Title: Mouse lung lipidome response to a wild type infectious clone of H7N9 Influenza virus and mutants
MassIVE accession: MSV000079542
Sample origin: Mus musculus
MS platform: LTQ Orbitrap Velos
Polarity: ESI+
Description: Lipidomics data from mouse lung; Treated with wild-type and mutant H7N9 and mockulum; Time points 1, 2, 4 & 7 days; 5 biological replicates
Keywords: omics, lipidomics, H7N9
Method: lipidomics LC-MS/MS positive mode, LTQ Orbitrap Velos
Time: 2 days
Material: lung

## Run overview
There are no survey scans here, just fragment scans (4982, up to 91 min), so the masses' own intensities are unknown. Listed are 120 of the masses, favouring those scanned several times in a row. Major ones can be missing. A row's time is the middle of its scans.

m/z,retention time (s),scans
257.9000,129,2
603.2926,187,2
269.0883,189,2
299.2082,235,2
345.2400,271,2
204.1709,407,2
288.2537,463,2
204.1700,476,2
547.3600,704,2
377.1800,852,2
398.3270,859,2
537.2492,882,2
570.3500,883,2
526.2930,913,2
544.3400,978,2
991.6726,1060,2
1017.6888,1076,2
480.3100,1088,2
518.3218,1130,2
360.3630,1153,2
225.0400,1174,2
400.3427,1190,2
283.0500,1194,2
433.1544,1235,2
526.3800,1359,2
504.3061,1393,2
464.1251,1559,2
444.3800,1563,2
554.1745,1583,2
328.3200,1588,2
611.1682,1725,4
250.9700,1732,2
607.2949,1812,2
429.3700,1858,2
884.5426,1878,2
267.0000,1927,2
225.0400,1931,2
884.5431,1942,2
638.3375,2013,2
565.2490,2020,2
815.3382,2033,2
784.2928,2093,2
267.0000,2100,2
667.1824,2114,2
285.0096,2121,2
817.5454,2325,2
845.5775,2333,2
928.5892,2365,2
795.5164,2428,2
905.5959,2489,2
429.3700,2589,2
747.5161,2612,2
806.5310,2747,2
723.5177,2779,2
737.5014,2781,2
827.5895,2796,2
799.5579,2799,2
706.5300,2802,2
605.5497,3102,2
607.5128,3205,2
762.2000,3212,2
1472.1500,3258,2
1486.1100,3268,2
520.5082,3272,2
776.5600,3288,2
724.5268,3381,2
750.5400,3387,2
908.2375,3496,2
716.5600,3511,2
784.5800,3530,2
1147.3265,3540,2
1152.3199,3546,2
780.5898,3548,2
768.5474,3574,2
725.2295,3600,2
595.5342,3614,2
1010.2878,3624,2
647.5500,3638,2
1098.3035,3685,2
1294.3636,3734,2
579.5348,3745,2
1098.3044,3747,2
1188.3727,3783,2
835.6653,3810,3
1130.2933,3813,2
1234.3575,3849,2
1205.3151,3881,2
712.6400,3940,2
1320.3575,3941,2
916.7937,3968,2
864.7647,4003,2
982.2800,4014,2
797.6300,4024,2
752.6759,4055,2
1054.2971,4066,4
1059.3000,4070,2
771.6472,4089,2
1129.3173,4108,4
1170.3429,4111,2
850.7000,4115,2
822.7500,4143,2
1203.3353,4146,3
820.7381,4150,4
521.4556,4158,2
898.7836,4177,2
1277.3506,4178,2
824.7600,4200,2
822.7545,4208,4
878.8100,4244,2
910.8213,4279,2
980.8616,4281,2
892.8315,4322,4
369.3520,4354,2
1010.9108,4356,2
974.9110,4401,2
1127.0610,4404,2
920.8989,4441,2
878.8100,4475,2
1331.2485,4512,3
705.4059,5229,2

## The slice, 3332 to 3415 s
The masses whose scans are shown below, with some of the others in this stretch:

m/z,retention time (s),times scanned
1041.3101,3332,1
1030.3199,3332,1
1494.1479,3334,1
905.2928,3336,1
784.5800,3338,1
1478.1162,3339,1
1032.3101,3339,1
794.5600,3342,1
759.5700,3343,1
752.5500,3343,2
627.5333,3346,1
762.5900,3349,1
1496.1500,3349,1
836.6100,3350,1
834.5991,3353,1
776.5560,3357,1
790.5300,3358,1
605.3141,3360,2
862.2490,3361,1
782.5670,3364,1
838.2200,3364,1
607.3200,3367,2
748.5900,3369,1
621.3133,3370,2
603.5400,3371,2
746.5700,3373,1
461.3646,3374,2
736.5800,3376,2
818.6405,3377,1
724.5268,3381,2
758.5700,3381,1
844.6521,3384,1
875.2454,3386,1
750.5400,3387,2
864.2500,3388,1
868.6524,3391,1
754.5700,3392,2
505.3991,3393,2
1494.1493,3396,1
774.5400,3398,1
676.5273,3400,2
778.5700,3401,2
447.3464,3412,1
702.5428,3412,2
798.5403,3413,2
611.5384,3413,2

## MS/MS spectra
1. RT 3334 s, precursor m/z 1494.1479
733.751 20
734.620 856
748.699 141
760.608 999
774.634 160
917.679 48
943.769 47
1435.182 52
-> Tentative composition C80H164N2NaO16P2+. Another ion of the same compound would help confirm this. Some main peaks are unassigned, so the spectrum may be mixed.

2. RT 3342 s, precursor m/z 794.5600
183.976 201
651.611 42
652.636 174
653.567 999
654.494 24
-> Tentative composition C45H79NO8P+.

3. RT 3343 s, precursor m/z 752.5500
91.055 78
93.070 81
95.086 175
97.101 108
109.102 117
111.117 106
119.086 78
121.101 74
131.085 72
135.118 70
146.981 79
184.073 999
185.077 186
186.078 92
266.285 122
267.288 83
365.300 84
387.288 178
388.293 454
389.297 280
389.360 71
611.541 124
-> By mass alone: 135.118 C10H15+, 131.085 C10H11+, 121.101 C9H13+, 119.086 C9H11+, 111.117 C8H15+, 109.102 C8H13+, 97.101 C7H13+, 95.086 C7H11+, 93.070 C7H9+, 91.055 C7H7+.

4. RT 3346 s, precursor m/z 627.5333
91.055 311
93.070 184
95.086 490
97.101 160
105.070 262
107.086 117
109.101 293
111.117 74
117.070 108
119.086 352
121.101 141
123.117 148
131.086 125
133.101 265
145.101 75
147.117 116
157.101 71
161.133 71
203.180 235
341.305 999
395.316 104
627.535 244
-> Tentative composition C41H71O4+.
Peak formulas, by exact mass:
  m/z 91.055 C7H7+
  m/z 93.070 C7H9+
  m/z 95.086 C7H11+
  m/z 97.101 C7H13+
  m/z 105.070 C8H9+
  m/z 107.086 C8H11+
  m/z 109.101 C8H13+
  m/z 111.117 C8H15+
  m/z 117.070 C9H9+
  m/z 119.086 C9H11+
  m/z 121.101 C9H13+
  m/z 123.117 C9H15+
  m/z 131.086 C10H11+
  m/z 133.101 C10H13+
  m/z 145.101 C11H13+
  m/z 147.117 C11H15+
  m/z 157.101 C12H13+
  m/z 161.133 C12H17+
  m/z 203.180 C15H23+
  m/z 341.305 C21H41O3+
  m/z 395.316 C24H43O4+
  m/z 627.535 precursor

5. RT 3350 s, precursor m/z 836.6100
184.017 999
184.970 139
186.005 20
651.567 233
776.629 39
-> Tentative composition C44H86NO13+. This scan alone may not settle the call.

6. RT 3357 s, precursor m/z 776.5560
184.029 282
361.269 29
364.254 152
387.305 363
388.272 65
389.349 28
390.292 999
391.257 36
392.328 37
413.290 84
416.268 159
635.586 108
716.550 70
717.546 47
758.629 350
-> Likely formula C45H78NO7P ([M+H]+, ion C45H79NO7P+). Confidence 0.72. Class: Glycerophospholipids. This scan alone may not settle the call.
Peak formulas, by exact mass:
  m/z 184.029 C8H9O3P+•
  m/z 387.305 C29H39+

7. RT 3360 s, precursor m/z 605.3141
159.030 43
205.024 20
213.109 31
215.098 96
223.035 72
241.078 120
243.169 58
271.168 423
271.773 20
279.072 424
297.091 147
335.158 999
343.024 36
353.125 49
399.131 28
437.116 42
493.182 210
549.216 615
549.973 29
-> Composition C33H51O6P2+; not identified further. This scan alone may not settle the call.

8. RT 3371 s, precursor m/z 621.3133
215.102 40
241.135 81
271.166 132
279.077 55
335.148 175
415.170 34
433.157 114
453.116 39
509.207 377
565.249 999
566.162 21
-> Likely formula C33H50O7P2 ([M+H]+, ion C33H51O7P2+). This scan alone may not settle the call. Confidence 0.89.
Peak formulas, by exact mass:
  m/z 433.157 C19H31O7P2+
  m/z 565.249 C29H43O7P2+ (loss of C4H8)
Possible structures for C33H50O7P2 [M+H]+ (probability):
  CC(C)(C)c1ccc(OP2OCC3(CO2)COP(=O)(Oc2ccc(C(C)(C)C)cc2C(C)(C)C)OC3)c(C(C)(C)C)c1, p=0.29
  CC(C)(C)c1ccc(OP2(=O)OCC3(CO2)COP(=O)(c2ccc(C(C)(C)C)cc2C(C)(C)C)OC3)c(C(C)(C)C)c1 (in silico), p=0.03
  not listed, p=0.68

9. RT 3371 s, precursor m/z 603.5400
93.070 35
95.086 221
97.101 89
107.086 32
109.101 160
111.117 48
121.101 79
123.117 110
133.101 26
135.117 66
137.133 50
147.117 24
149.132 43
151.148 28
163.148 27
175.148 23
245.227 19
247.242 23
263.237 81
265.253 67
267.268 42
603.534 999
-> By mass alone: 163.148 C12H19+, 151.148 C11H19+, 149.132 C11H17+, 147.117 C11H15+, 137.133 C10H17+, 135.117 C10H15+, 133.101 C10H13+, 123.117 C9H15+, 121.101 C9H13+, 111.117 C8H15+, 109.101 C8H13+, 107.086 C8H11+, 97.101 C7H13+, 95.086 C7H11+, 93.070 C7H9+.

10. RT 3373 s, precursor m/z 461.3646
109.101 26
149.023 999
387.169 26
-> Likely formula C29H48O4 ([M+H]+, ion C29H49O4+). Confidence 0.96. Class: Benzene and substituted derivatives.
Peak formulas, by exact mass:
  m/z 149.023 C8H5O3+
Possible structures for C29H48O4 [M+H]+ (probability):
  1-O-decyl 2-O-undecyl benzene-1,2-dicarboxylate, CCCCCCCCCCCOC(=O)c1ccccc1C(=O)OCCCCCCCCCC, p=0.25
  CCCCCCCCCCCCCCOC(=O)c1ccccc1C(=O)OC(C(C)C)C(C)C, p=0.04
  2-O-heptan-2-yl 1-O-tetradecyl benzene-1,2-dicarboxylate, CCCCCCCCCCCCCCOC(=O)c1ccccc1C(=O)OC(C)CCCCC, p=0.03
  1-O-decyl 2-O-(9-methyldecyl) benzene-1,2-dicarboxylate, CCCCCCCCCCOC(=O)c1ccccc1C(=O)OCCCCCCCCC(C)C, p=0.03
  not listed, p=0.65

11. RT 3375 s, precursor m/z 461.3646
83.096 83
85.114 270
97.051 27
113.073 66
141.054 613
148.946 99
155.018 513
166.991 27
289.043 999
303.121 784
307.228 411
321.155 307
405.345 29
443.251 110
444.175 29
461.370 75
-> Composition C29H49O4+; not identified further. This scan alone may not settle the call. Some main peaks are unassigned, so the spectrum may be mixed.

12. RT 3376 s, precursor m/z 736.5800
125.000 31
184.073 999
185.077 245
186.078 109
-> A weak lead: PC O-32:0;O, C40H82NO8P, [M+H]+. Confidence 0.83.
Peak formulas, by exact mass:
  m/z 184.073 C5H15NO4P+

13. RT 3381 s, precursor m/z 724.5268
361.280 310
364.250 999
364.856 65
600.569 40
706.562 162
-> Tentative composition C41H75NO7P+. Confidence 0.81.
Peak formulas, by exact mass:
  m/z 364.250 C21H34NO4+

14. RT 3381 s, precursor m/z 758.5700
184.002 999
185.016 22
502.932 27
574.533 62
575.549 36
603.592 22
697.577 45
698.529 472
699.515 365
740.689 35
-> A weak lead: PC 34:2, C42H80NO8P, [M+H]+. This scan alone may not settle the call. Confidence 0.65.
Peak formulas, by exact mass:
  m/z 184.002 C3H7NO6P+

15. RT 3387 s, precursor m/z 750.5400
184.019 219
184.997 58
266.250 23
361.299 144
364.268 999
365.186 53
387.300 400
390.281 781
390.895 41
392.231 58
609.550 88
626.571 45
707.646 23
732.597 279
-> Composition C43H77NO7P+; not identified further. This scan alone may not settle the call.

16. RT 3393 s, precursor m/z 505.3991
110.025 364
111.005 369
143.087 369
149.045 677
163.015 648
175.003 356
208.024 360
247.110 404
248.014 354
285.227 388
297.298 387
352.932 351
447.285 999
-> Tentative composition C30H53N2O4+. This scan alone may not settle the call.

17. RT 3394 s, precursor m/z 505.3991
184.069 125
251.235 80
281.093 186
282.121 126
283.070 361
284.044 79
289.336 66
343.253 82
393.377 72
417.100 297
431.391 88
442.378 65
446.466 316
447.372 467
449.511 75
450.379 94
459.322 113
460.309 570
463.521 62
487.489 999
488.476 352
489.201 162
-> Tentative composition C30H53N2O4+. This scan alone may not settle the call. Some main peaks are unassigned, so the spectrum may be mixed.

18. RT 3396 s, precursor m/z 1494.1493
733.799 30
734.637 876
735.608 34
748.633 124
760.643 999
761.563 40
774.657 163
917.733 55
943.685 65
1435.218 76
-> Tentative composition C80H164N2NaO16P2+. Another ion of the same compound would help confirm this. Some main peaks are unassigned, so the spectrum may be mixed.

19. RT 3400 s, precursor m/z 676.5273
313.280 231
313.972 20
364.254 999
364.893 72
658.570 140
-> Composition C37H75NO7P+; not identified further. Confidence 0.91. Class: Glycerophospholipids.

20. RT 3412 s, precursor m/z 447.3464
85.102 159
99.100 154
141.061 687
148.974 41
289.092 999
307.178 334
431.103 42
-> Tentative composition C28H47O4+. This scan alone may not settle the call. Some main peaks are unassigned, so the spectrum may be mixed.

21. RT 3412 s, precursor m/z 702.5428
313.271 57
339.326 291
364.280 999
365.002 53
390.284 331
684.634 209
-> Tentative composition C39H77NO7P+. This scan alone may not settle the call.

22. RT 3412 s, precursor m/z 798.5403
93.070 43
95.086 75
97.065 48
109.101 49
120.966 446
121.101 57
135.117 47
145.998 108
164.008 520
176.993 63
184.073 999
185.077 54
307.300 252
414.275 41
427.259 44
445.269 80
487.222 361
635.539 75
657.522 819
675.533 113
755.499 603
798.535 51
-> Composition C45H78NNaO7P+; not identified further. Confidence 0.92.
Peak formulas, by exact mass:
  m/z 93.070 C7H9+
  m/z 95.086 C7H11+
  m/z 97.065 C6H9O+
  m/z 109.101 C8H13+
  m/z 121.101 C9H13+
  m/z 135.117 C10H15+
  m/z 145.998 C2H6NNaO3P+
  m/z 164.008 C2H8NNaO4P+
  m/z 176.993 C3H7NaO5P+
  m/z 307.300 C21H39O+
  m/z 414.275 C20H42NNaO4P+
  m/z 427.259 C21H41NaO5P+
  m/z 445.269 C21H43NaO6P+
  m/z 487.222 C25H37NaO6P+
  m/z 657.522 C43H70NaO3+
  m/z 755.499 C43H73NaO7P+ (loss of C2H5N)
  m/z 798.535 precursor

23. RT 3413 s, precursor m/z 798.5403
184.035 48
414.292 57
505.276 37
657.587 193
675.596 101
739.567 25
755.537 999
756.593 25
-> Likely formula C45H78NO7P ([M+Na]+, ion C45H78NNaO7P+). Confidence 0.82. Class: Glycerophospholipids. This scan alone may not settle the call.
Peak formulas, by exact mass:
  m/z 675.596 C44H78NNaO2+•
  m/z 755.537 C44H77NaO6P+ (loss of HNCO)

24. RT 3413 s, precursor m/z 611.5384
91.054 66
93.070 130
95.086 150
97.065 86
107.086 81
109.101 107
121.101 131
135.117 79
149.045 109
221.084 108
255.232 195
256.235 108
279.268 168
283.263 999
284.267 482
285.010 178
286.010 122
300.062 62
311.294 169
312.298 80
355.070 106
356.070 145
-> By mass alone: 135.117 C10H15+, 121.101 C9H13+, 109.101 C8H13+, 107.086 C8H11+, 97.065 C6H9O+, 95.086 C7H11+, 93.070 C7H9+, 91.054 C7H7+.

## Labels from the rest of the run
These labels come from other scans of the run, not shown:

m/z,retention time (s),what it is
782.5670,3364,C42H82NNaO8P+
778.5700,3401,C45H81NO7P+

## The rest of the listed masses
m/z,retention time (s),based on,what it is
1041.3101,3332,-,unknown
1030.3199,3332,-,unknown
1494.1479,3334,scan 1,tentatively C80H164N2NaO16P2+ (the spectrum may be mixed)
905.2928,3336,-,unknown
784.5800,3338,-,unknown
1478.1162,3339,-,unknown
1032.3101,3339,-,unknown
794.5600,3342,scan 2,perhaps an isotope peak of C45H79NO8P+
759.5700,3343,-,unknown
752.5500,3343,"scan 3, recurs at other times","unknown (perhaps background, or a peak's tail)"
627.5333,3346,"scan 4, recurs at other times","tentatively C41H71O4+ (perhaps background, or a peak's tail)"
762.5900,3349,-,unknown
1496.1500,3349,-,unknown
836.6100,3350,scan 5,tentatively C44H86NO13+
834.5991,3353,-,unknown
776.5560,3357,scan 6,probably C45H78NO7P [M+H]+
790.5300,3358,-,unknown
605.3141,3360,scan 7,probably C33H51O6P2+
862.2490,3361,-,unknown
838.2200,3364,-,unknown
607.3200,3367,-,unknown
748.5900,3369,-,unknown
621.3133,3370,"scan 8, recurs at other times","probably C33H50O7P2 [M+H]+ (perhaps background, or a peak's tail)"
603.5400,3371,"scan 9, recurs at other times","unknown (perhaps background, or a peak's tail)"
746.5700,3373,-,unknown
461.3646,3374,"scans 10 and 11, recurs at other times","probably C29H48O4 [M+H]+ (perhaps background, or a peak's tail)"
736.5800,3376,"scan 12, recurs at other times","tentatively PC O-32:0;O, C40H82NO8P [M+H]+ (perhaps background, or a peak's tail)"
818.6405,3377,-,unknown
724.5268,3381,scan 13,tentatively C41H75NO7P+
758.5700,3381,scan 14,"tentatively PC 34:2, C42H80NO8P [M+H]+"
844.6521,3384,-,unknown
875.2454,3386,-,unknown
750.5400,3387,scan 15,probably C43H77NO7P+
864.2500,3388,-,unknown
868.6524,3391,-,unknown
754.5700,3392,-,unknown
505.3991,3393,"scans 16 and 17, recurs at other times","tentatively C30H53N2O4+ (perhaps background, or a peak's tail)"
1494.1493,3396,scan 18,tentatively C80H164N2NaO16P2+ (the spectrum may be mixed)
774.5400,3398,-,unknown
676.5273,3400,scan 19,C37H75NO7P+
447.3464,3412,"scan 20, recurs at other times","tentatively C28H47O4+ (the spectrum may be mixed) (perhaps background, or a peak's tail)"
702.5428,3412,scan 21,tentatively C39H77NO7P+
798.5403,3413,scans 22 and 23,probably C45H78NO7P [M+Na]+
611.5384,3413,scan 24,unknown